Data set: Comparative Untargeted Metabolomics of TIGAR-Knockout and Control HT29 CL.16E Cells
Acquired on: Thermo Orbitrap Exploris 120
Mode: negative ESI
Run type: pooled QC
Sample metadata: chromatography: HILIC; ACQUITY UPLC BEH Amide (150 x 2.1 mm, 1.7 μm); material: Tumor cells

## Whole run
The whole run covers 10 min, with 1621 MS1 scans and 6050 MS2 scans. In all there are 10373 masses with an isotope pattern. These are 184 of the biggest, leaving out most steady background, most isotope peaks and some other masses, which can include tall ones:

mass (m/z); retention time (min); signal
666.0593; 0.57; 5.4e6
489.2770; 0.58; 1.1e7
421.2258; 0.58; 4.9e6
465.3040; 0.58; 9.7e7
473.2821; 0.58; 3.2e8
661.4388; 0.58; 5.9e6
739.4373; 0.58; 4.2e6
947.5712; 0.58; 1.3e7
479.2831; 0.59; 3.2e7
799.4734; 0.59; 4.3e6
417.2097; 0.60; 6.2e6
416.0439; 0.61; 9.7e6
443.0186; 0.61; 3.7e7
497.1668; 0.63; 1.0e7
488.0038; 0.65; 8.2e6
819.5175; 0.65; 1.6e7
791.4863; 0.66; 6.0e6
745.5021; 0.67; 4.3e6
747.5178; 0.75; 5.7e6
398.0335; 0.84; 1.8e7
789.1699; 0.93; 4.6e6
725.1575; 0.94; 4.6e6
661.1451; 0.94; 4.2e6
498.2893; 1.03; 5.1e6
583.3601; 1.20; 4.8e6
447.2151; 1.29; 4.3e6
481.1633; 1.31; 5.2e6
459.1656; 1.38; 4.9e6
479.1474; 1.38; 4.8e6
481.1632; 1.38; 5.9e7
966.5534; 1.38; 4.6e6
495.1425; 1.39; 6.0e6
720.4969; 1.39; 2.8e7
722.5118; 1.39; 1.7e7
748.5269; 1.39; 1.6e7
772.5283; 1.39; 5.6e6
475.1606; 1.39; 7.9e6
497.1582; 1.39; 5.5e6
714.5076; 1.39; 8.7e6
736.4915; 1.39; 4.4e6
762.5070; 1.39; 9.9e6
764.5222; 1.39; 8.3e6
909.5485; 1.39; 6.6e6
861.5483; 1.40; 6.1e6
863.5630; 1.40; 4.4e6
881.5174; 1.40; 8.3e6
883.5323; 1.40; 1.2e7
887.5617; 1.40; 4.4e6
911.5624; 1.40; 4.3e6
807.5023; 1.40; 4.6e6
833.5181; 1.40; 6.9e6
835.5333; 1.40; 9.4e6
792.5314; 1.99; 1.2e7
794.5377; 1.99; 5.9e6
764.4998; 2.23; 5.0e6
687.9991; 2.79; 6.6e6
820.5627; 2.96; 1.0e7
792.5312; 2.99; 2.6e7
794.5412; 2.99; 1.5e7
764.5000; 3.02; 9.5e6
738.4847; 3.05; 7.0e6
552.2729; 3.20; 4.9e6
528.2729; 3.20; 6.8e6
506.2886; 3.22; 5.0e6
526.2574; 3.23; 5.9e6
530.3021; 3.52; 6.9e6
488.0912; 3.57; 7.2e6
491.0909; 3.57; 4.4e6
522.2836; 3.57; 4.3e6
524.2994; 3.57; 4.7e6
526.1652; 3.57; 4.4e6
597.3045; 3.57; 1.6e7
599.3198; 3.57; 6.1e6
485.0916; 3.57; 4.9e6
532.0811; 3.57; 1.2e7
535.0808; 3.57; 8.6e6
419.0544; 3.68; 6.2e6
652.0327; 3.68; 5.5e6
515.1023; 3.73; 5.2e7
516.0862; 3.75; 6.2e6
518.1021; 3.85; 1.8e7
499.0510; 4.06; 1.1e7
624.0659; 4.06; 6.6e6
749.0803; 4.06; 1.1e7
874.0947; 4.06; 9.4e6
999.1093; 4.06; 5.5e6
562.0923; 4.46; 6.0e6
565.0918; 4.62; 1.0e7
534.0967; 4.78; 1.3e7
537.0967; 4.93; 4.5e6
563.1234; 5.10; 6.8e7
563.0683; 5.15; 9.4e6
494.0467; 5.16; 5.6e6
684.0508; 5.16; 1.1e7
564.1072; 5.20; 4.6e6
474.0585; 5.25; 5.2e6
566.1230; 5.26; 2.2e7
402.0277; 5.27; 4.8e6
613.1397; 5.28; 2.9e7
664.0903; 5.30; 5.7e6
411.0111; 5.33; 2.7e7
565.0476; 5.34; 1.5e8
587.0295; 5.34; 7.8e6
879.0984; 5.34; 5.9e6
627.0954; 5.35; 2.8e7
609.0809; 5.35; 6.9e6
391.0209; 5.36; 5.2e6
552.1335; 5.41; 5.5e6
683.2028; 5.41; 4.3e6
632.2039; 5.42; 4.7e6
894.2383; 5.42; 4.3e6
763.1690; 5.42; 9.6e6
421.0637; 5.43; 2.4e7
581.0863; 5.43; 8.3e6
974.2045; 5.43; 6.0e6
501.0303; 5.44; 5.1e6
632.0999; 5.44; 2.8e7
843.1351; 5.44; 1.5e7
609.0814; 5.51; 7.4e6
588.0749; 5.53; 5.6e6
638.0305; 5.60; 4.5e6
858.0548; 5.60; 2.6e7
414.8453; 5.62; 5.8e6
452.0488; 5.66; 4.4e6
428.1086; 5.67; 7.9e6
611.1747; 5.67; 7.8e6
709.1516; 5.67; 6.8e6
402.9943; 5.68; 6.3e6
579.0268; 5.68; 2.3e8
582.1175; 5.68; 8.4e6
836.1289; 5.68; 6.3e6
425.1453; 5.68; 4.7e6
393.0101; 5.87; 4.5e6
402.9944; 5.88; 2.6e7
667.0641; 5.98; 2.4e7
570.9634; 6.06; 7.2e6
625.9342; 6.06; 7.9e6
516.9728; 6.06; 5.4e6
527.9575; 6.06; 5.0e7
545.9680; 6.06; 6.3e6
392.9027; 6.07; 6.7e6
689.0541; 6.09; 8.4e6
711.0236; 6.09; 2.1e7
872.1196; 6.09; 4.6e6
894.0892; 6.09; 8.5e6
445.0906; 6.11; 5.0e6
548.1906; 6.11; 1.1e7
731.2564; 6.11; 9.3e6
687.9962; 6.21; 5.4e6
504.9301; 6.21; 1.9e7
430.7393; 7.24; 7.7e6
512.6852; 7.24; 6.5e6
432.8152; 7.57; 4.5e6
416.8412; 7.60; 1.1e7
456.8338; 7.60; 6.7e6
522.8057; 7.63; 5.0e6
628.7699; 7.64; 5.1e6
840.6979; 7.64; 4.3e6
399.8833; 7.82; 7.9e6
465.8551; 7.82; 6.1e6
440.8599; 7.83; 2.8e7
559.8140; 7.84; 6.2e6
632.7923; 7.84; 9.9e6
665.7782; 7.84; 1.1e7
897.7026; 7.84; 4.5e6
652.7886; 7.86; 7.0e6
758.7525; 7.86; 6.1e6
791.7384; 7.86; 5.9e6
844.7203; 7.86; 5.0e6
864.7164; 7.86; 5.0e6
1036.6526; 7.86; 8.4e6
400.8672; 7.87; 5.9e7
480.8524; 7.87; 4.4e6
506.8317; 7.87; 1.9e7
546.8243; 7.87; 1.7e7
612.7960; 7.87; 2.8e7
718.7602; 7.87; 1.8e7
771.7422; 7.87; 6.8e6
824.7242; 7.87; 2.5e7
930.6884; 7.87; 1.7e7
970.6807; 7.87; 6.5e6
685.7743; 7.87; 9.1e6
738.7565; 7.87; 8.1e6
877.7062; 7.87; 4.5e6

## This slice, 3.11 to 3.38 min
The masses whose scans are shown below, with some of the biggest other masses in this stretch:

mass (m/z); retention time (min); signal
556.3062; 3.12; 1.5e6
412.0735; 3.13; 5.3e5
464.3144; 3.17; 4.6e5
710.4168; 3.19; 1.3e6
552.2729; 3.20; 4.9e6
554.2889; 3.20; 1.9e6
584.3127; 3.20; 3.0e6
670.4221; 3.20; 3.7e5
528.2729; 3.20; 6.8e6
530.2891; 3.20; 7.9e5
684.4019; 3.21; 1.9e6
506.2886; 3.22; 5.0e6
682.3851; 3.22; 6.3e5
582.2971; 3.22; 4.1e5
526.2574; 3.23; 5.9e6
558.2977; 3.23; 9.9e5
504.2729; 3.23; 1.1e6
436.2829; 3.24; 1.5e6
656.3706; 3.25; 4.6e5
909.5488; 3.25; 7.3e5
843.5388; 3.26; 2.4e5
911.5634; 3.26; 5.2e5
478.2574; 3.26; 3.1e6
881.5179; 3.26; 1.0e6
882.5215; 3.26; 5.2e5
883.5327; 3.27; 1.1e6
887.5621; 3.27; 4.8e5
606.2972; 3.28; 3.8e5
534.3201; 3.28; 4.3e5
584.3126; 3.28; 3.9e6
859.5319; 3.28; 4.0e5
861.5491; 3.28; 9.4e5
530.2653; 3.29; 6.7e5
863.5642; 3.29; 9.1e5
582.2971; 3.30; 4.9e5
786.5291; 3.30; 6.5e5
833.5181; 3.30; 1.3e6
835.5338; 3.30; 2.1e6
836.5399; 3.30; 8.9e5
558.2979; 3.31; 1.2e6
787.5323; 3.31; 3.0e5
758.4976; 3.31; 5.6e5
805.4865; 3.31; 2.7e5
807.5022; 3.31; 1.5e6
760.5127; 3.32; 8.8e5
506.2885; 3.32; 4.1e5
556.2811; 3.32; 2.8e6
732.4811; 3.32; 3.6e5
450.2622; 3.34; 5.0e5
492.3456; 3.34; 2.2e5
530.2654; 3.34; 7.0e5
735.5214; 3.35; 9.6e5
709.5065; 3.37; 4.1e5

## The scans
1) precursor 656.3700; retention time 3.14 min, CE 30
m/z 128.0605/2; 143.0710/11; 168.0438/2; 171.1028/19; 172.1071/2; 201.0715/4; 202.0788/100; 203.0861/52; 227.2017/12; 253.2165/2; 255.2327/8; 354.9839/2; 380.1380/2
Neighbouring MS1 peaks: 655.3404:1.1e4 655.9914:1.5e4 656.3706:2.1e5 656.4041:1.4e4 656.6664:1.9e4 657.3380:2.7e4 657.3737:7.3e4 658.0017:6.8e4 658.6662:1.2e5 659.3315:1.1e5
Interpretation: No formula scored well. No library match.

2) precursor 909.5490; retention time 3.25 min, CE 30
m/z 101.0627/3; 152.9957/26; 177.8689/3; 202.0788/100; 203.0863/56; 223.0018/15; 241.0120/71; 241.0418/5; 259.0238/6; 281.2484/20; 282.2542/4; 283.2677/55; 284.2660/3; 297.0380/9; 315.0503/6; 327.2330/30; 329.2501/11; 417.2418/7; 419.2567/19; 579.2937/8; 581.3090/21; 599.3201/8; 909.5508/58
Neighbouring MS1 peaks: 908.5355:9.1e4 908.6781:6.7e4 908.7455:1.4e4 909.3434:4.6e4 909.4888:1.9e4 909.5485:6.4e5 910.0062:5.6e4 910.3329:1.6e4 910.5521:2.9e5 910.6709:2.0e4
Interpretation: [M-H]- of PI 18:1_22:5, C49H83O13P (rule-based lipid annotation).
Annotated peaks: 152.9957 = C3H6O5P- | 223.0018 = C6H8O7P- | 241.0120 = C6H10O8P- | 259.0238 = C13H7O6- | 281.2484 = C18H33O2- | 297.0380 = C9H14O9P- | 315.0503 = C16H11O7- | 327.2330 = C22H31O2- | 419.2567 = C21H40O6P- | 579.2937 = C27H48O11P- | 581.3090 = C27H50O11P- | 909.5508 = C49H82O13P- precursor

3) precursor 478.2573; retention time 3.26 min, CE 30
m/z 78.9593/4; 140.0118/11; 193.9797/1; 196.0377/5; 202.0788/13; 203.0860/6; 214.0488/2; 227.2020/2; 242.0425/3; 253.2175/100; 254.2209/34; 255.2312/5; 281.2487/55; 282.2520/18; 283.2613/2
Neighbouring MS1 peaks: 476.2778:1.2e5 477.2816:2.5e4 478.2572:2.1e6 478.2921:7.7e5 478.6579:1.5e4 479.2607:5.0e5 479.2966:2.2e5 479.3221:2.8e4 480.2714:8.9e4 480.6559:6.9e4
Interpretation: C22H41NO8P-; most likely C22H42NO8P as [M-H]-. No structure assigned. Likely class: Glycerophospholipids.
Annotated peaks: 140.0118 = C2H7NO4P- | 196.0377 = C5H11NO5P- | 253.2175 = C16H29O2- | 281.2487 = C18H33O2-
Ranked candidates for C22H42NO8P [M-H]-: CCCCCCC=CCCCCCCCC(=O)OCC(COP(=O)(O)OCCN)OC=O (in silico), p=0.09 | CCCCCCC=CCCCCCCCC(=O)OC(COC=O)COP(=O)(O)OCCN (in silico), p=0.06 | none of these, p=0.85

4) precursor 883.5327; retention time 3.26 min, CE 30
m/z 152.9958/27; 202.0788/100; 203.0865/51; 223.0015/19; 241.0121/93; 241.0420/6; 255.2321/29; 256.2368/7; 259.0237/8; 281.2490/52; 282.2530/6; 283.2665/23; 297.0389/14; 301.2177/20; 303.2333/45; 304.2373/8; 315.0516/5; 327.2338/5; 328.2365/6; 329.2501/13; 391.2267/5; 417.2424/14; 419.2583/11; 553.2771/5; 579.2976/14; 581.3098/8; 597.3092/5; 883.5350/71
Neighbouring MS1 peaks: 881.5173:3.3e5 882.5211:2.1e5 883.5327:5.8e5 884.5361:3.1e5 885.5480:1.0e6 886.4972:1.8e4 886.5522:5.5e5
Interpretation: Likely the lipid PI 36:2 (C45H83O13P, [M+Na-2H]-). Another ion of the same compound would help confirm this.
Annotated peaks: 255.2321 = C16H31O2- | 259.0237 = C13H7O6- | 281.2490 = C18H33O2- | 301.2177 = C20H29O2- | 303.2333 = C20H31O2- | 315.0516 = C16H11O7- | 327.2338 = C22H31O2- | 581.3098 = C27H50O11P- | 883.5350 = C45H81NaO13P- precursor

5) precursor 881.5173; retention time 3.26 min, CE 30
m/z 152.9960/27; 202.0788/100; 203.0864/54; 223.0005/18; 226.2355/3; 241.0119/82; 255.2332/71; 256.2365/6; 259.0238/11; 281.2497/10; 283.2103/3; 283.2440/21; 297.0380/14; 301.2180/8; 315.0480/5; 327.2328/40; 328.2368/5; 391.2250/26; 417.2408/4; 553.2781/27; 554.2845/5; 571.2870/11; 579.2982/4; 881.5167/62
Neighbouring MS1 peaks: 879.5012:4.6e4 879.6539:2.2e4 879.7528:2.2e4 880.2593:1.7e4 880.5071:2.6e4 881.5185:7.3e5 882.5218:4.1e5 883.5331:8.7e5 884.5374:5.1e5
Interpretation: The fragments point to phosphatidylinositol: PI 16:0_22:6, C47H79O13P, [M-H]-.
Annotated peaks: 152.9960 = C3H6O5P- | 223.0005 = C6H8O7P- | 241.0119 = C6H10O8P- | 255.2332 = C16H31O2- | 259.0238 = C13H7O6- | 281.2497 = C18H33O2- | 283.2440 = C21H31- | 297.0380 = C9H14O9P- | 301.2180 = C20H29O2- | 315.0480 = C9H16O10P- | 327.2328 = C22H31O2- | 391.2250 = C19H36O6P- | 417.2408 = C21H38O6P- | 553.2781 = C25H46O11P- | 571.2870 = C25H48O12P- | 881.5167 = C47H78O13P- precursor

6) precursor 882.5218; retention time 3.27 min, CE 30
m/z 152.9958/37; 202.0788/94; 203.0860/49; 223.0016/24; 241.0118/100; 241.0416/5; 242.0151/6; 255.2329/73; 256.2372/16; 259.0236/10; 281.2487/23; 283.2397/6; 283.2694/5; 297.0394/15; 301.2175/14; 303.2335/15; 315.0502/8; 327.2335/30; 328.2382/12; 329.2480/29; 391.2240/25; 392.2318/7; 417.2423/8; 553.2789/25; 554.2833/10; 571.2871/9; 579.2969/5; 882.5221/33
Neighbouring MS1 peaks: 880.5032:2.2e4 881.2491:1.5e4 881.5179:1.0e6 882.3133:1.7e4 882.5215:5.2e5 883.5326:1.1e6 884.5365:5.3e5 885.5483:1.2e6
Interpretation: Lipid PI 38:6 (C47H79O13P, [M-H]-); chains and positions are not fixed. The selected precursor is its M+1 isotope peak.

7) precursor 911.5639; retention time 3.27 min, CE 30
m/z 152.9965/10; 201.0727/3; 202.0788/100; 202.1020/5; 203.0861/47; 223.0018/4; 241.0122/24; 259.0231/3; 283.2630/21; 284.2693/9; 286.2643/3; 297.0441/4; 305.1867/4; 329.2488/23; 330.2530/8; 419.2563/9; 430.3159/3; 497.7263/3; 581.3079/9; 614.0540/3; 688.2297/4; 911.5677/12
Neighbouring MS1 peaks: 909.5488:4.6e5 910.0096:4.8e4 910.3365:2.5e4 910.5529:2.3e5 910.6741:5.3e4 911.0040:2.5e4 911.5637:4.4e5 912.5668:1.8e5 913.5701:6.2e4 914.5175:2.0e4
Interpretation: [M-H]- of PI 18:0_22:5, C49H85O13P (rule-based lipid annotation).
Annotated peaks: 152.9965 = C3H6O5P- | 223.0018 = C6H8O7P- | 241.0122 = C6H10O8P- | 283.2630 = C18H35O2- | 329.2488 = C22H33O2- | 419.2563 = C21H40O6P- | 581.3079 = C27H50O11P- | 911.5677 = C49H84O13P- precursor

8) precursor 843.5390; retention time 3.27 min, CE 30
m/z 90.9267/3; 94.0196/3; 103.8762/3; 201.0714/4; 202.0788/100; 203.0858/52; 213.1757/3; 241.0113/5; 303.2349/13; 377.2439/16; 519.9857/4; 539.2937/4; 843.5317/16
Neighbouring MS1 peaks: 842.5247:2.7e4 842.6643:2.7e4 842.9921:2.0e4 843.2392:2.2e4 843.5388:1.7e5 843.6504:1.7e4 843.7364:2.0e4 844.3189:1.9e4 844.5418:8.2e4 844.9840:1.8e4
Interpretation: Ion formula probably C45H80O12P-. Likely class: Glycerophospholipids.
Annotated peaks: 241.0113 = C6H10O8P- | 843.5317 = C45H80O12P- precursor

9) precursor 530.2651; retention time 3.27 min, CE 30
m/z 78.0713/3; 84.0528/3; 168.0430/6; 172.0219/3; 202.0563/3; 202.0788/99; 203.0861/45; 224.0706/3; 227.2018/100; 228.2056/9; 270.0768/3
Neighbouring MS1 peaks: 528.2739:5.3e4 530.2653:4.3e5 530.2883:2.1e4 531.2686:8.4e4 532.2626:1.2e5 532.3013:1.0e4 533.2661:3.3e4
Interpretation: No formula scored well. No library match.

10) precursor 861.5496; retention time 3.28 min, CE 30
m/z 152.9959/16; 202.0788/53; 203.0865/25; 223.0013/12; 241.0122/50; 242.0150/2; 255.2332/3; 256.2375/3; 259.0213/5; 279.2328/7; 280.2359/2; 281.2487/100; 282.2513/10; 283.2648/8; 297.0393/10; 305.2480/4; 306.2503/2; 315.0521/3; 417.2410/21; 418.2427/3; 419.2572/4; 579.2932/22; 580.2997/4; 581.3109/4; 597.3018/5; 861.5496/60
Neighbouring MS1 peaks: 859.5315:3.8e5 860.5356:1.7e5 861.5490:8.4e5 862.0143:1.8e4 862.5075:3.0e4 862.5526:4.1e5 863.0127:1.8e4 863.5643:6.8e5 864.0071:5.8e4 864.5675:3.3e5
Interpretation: Appears at about the same time as scan 4, and together they fit one molecule, C45H83O13P, as [M+Na-2H]- there and [M-H]- here. PI 18:1_18:1, C45H83O13P, [M-H]-; phosphatidylinositol by its class-specific fragments. Chain lengths come from the fragments; sn-positions and double-bond positions are open.
Annotated peaks: 152.9959 = C3H6O5P- | 223.0013 = C6H8O7P- | 241.0122 = C6H10O8P- | 259.0213 = C6H12O9P- | 279.2328 = C18H31O2- | 281.2487 = C18H33O2- | 283.2648 = C18H35O2- | 417.2410 = C21H38O6P- | 579.2932 = C27H48O11P- | 861.5496 = C45H82O13P- precursor

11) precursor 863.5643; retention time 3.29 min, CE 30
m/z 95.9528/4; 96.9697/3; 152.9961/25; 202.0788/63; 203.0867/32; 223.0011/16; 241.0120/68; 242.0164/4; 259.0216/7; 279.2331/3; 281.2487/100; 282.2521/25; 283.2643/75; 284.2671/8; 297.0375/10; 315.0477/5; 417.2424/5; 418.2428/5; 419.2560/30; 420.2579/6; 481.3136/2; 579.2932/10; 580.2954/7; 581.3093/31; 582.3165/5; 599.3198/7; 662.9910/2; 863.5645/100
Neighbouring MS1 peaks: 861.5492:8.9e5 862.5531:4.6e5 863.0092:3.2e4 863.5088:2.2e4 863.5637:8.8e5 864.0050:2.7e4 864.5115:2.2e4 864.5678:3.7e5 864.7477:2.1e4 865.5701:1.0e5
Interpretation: [M-H]- of PI 18:0_18:1, C45H85O13P (rule-based lipid annotation).
Annotated peaks: 152.9961 = C3H6O5P- | 223.0011 = C6H8O7P- | 241.0120 = C6H10O8P- | 259.0216 = C6H12O9P- | 281.2487 = C18H33O2- | 283.2643 = C18H35O2- | 297.0375 = C9H14O9P- | 315.0477 = C9H16O10P- | 419.2560 = C21H40O6P- | 579.2932 = C27H48O11P- | 581.3093 = C27H50O11P- | 599.3198 = C27H52O12P- | 863.5645 = C45H84O13P- precursor

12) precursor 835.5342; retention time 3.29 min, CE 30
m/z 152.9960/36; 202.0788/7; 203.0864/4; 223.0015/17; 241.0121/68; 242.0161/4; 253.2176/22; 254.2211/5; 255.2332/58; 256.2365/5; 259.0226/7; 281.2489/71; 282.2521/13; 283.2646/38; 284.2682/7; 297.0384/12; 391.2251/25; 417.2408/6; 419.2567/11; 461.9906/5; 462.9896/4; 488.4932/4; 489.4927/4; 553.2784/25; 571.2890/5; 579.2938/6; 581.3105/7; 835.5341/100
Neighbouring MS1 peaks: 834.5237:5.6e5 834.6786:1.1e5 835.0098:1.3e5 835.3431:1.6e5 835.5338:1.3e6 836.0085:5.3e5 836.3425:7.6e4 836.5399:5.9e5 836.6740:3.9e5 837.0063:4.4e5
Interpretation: Fragments are those of a phosphatidylinositol. Mass fits PI 34:1, C43H81O13P, as [M-H]-.
Annotated peaks: 152.9960 = C3H6O5P- | 223.0015 = C6H8O7P- | 241.0121 = C6H10O8P- | 253.2176 = C16H29O2- | 255.2332 = C16H31O2- | 259.0226 = C6H12O9P- | 281.2489 = C18H33O2- | 283.2646 = C18H35O2- | 297.0384 = C9H14O9P- | 391.2251 = C19H36O6P- | 417.2408 = C21H38O6P- | 419.2567 = C21H40O6P- | 553.2784 = C25H46O11P- | 571.2890 = C25H48O12P- | 579.2938 = C27H48O11P- | 581.3105 = C27H50O11P- | 835.5341 = C43H80O13P- precursor

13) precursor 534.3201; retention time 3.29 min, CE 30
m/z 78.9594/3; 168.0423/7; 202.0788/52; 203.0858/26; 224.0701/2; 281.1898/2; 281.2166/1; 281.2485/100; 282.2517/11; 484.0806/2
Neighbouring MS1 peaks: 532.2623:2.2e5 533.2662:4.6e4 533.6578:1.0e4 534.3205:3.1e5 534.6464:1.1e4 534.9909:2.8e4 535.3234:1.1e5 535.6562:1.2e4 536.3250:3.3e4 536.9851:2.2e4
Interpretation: C26H49NO8P-; most likely C26H50NO8P as [M-H]-. No structure assigned. Likely class: Glycerophospholipids.
Annotated peaks: 168.0423 = C4H11NO4P- | 281.2485 = C18H33O2-
Ranked candidates for C26H50NO8P [M-H]-: CCCCCCCCC=CCCCCCCCC(=O)OCC(COP(=O)(O)OCCN(C)C)OC=O (in silico), p=0.07 | CCCCCCCCC=CCCCCCCCC(=O)OC(COC=O)COP(=O)(O)OCCN(C)C (in silico), p=0.05 | none of these, p=0.88

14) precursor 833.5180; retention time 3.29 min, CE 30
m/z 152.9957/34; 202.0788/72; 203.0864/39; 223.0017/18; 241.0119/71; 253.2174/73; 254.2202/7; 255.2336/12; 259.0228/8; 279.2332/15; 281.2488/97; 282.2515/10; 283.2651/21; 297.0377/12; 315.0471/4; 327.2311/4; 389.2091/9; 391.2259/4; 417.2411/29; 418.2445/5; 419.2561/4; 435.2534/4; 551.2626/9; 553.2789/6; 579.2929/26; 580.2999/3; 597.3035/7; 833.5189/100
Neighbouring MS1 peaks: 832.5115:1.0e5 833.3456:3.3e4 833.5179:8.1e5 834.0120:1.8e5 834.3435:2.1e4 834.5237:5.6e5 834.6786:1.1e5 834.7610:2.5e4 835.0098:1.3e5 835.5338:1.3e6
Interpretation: Lipid: PI 16:1_18:1 (C43H79O13P, [M-H]-).
Annotated peaks: 152.9957 = C3H6O5P- | 223.0017 = C6H8O7P- | 241.0119 = C6H10O8P- | 253.2174 = C16H29O2- | 255.2336 = C16H31O2- | 259.0228 = C6H12O9P- | 279.2332 = C18H31O2- | 281.2488 = C18H33O2- | 283.2651 = C18H35O2- | 297.0377 = C9H14O9P- | 389.2091 = C19H34O6P- | 417.2411 = C21H38O6P- | 419.2561 = C21H40O6P- | 551.2626 = C25H44O11P- | 553.2789 = C25H46O11P- | 579.2929 = C27H48O11P- | 597.3035 = C27H50O12P- | 833.5189 = C43H78O13P- precursor

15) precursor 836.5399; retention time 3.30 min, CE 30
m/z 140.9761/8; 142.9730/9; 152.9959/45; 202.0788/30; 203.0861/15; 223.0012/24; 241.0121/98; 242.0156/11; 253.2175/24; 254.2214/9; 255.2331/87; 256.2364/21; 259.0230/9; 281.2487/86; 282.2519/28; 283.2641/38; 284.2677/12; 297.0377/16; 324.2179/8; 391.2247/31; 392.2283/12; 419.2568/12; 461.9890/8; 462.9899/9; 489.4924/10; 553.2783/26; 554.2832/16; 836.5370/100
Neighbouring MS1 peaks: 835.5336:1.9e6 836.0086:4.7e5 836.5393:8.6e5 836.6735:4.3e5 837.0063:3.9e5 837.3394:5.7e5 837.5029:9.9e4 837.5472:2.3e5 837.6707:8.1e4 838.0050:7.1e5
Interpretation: Composition C43H80O13P-; not identified further. The selected precursor is its M+1 isotope peak. The spectrum may be mixed.

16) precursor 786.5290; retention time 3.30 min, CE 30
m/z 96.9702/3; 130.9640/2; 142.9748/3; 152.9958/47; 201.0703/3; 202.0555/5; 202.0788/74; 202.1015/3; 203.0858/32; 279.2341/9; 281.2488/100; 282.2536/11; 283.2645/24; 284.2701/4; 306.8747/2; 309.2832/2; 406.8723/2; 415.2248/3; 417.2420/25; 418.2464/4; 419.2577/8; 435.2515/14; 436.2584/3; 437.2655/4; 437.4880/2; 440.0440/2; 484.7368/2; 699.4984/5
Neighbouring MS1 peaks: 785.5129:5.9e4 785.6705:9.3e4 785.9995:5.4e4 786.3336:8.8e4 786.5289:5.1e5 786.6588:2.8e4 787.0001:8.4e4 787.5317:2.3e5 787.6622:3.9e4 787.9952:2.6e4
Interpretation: C42H77NO10P-; most likely C42H78NO10P as [M-H]-. No structure assigned.
Annotated peaks: 152.9958 = C3H6O5P- | 279.2341 = C18H31O2- | 281.2488 = C18H33O2- | 283.2645 = C18H35O2- | 435.2515 = C21H40O7P- | 699.4984 = C39H72O8P- loss of C3H5NO2

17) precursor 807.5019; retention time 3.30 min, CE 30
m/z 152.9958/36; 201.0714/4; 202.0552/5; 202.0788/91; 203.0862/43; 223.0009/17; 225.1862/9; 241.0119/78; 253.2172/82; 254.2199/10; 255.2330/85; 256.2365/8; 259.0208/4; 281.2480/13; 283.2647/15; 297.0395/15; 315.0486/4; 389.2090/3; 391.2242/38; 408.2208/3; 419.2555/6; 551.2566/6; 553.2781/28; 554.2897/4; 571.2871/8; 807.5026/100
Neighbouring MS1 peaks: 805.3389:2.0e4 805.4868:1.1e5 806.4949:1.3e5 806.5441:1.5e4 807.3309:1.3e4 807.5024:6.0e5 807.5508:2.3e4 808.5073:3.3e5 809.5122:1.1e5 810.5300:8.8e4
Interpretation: phosphatidylinositol; PI 16:0_16:1; C41H77O13P; [M-H]-.
Annotated peaks: 152.9958 = C3H6O5P- | 223.0009 = C6H8O7P- | 225.1862 = C14H25O2- | 241.0119 = C6H10O8P- | 253.2172 = C16H29O2- | 255.2330 = C16H31O2- | 281.2480 = C18H33O2- | 283.2647 = C18H35O2- | 297.0395 = C16H9O6- | 315.0486 = C9H16O10P- | 391.2242 = C19H36O6P- | 419.2555 = C21H40O6P- | 553.2781 = C25H46O11P- | 571.2871 = C25H48O12P- | 807.5026 = C41H76O13P- precursor

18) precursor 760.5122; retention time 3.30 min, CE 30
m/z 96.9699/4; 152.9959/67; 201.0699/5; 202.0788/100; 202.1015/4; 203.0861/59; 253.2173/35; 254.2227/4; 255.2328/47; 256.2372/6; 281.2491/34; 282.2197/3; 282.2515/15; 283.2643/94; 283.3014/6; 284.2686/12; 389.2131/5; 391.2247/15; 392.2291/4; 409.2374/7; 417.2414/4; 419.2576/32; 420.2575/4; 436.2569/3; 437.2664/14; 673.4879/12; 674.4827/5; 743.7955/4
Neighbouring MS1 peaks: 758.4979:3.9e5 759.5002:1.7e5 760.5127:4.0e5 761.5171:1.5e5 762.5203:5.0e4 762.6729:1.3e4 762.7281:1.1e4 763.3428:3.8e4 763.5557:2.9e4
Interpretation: C40H75NO10P-; most likely C40H76NO10P as [M-H]-. No structure assigned. Likely class: Glycerophospholipids.
Annotated peaks: 152.9959 = C3H6O5P- | 253.2173 = C16H29O2- | 255.2328 = C16H31O2- | 281.2491 = C18H33O2- | 283.2643 = C18H35O2- | 283.3014 = C19H39O- | 389.2131 = C26H29O3- | 391.2247 = C19H36O6P- | 419.2576 = C21H40O6P- | 437.2664 = C21H42O7P-

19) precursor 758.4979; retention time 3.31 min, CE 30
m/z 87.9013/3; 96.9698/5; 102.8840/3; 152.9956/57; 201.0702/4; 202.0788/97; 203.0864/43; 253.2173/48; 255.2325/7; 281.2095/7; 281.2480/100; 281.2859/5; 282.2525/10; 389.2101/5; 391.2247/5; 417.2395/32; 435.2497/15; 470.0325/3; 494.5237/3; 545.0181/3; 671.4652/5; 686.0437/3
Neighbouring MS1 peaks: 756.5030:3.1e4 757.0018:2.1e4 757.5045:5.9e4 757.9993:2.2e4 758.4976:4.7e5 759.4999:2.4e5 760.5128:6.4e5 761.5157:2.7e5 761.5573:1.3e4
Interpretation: Likely the lipid PS 34:2 (C40H74NO10P, [M-H]-).
Annotated peaks: 96.9698 = H2O4P- | 152.9956 = C3H6O5P- | 253.2173 = C16H29O2- | 255.2325 = C16H31O2- | 281.2480 = C18H33O2- | 281.2859 = C19H37O- | 389.2101 = C19H34O6P- | 391.2247 = C19H36O6P- | 417.2395 = C21H38O6P- | 671.4652 = C37H68O8P- loss of C3H5NO2

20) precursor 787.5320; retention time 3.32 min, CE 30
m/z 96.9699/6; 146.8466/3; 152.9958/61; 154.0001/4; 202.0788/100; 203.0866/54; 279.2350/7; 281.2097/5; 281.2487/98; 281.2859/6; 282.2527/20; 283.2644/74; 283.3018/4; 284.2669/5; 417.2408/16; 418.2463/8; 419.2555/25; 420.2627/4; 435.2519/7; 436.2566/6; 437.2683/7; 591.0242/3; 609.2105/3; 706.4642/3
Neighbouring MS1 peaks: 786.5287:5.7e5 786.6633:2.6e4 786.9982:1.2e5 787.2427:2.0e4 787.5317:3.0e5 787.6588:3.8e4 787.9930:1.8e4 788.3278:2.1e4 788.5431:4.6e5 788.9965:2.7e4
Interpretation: Likely the lipid PS 36:2 (C42H78NO10P, [M-H]-). The selected precursor is its M+1 isotope peak.

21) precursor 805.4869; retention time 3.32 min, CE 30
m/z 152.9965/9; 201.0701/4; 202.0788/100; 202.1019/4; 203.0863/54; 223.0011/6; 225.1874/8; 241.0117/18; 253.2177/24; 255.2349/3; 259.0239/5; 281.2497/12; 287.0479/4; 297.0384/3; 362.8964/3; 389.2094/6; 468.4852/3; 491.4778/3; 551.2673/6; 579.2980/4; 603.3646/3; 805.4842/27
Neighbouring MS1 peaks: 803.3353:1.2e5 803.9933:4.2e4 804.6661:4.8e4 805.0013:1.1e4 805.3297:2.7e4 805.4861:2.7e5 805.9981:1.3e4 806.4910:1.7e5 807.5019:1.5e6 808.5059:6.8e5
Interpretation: PI 32:2, C41H75O13P, [M-H]-; phosphatidylinositol by its class-specific fragments.
Annotated peaks: 152.9965 = C3H6O5P- | 223.0011 = C6H8O7P- | 241.0117 = C6H10O8P- | 253.2177 = C16H29O2- | 259.0239 = C13H7O6- | 281.2497 = C18H33O2- | 389.2094 = C19H34O6P- | 805.4842 = C41H74O13P- precursor

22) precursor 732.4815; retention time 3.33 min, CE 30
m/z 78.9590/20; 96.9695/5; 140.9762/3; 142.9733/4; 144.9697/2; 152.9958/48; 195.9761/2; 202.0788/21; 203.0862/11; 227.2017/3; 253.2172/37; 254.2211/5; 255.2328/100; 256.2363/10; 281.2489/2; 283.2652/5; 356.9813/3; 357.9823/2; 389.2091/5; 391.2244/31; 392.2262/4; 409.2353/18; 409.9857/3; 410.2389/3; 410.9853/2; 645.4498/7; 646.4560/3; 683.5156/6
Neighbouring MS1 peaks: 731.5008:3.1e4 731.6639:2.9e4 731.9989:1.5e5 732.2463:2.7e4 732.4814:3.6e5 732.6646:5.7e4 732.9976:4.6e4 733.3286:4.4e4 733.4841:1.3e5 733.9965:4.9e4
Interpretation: Lipid: PS 16:0_16:1 (C38H72NO10P, [M-H]-). Chain lengths come from the fragments; sn-positions and double-bond positions are open.
Annotated peaks: 78.9590 = O3P- | 96.9695 = H2O4P- | 152.9958 = C3H6O5P- | 253.2172 = C16H29O2- | 255.2328 = C16H31O2- | 283.2652 = C18H35O2- | 389.2091 = C19H34O6P- | 391.2244 = C19H36O6P- | 409.2353 = C19H38O7P- | 645.4498 = C35H66O8P- loss of C3H5NO2

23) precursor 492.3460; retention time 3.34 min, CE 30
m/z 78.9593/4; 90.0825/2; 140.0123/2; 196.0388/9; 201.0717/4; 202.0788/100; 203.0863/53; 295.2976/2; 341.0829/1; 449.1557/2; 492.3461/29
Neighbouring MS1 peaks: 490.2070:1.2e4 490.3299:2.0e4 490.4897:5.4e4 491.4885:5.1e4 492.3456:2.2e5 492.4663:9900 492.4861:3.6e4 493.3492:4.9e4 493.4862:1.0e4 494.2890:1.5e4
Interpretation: Ion formula probably C25H51NO6P-. This spectrum alone may not be enough to confirm it.
Annotated peaks: 196.0388 = C5H11NO5P- | 492.3461 = C25H51NO6P- precursor

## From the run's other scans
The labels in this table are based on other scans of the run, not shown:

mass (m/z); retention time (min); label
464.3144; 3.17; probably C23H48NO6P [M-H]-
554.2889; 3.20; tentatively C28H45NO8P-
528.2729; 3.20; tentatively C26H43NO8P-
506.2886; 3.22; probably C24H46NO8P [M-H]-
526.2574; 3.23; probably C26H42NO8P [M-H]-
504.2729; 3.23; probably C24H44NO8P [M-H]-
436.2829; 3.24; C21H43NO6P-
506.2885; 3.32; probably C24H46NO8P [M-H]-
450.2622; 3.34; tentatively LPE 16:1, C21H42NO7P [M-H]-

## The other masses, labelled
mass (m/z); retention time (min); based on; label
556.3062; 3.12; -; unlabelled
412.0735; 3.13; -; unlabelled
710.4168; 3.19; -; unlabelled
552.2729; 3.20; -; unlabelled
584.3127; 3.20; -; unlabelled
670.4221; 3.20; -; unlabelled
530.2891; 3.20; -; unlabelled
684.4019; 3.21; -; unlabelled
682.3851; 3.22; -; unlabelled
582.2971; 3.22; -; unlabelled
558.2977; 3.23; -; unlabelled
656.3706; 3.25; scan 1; unlabelled
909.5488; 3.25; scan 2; PI 18:1_22:5, C49H83O13P [M-H]-
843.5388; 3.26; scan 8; tentatively C45H80O12P-
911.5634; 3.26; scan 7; PI 18:0_22:5, C49H85O13P [M-H]-
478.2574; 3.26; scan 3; probably C22H42NO8P [M-H]-
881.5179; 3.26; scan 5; PI 16:0_22:6, C47H79O13P [M-H]-
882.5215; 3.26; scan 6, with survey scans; probably an isotope peak of 881.5179
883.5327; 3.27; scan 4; likely PI 36:2, C45H83O13P [M+Na-2H]-
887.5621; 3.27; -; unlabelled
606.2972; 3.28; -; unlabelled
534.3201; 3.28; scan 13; probably C26H50NO8P [M-H]-
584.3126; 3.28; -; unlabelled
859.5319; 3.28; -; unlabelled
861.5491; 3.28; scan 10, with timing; probably [M-H]- of the molecule that gives 883.5327 (likely PI 36:2)
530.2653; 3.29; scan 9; unlabelled
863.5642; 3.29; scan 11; PI 18:0_18:1, C45H85O13P [M-H]-
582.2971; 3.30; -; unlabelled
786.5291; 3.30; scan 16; probably C42H78NO10P [M-H]-
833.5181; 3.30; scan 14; PI 16:1_18:1, C43H79O13P [M-H]-
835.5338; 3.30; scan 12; PI 34:1, C43H81O13P [M-H]-
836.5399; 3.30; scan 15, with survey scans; probably an isotope peak of 835.5338
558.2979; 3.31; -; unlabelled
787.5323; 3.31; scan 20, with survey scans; probably an isotope peak of 786.5291
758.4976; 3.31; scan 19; likely PS 34:2, C40H74NO10P [M-H]-
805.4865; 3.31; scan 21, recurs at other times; PI 32:2, C41H75O13P [M-H]- (perhaps background, or a peak's tail)
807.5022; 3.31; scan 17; PI 16:0_16:1, C41H77O13P [M-H]-
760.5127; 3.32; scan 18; probably C40H76NO10P [M-H]-
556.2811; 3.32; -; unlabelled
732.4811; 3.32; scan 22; PS 16:0_16:1, C38H72NO10P [M-H]-
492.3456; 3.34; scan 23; tentatively C25H51NO6P-
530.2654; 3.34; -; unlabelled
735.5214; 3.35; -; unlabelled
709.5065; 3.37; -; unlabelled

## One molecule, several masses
- At 3.27 min, 2 masses probably come from one molecule, likely PI 36:2 (C45H83O13P): 883.5327 [M+Na-2H]- and 861.5491 [M-H]-.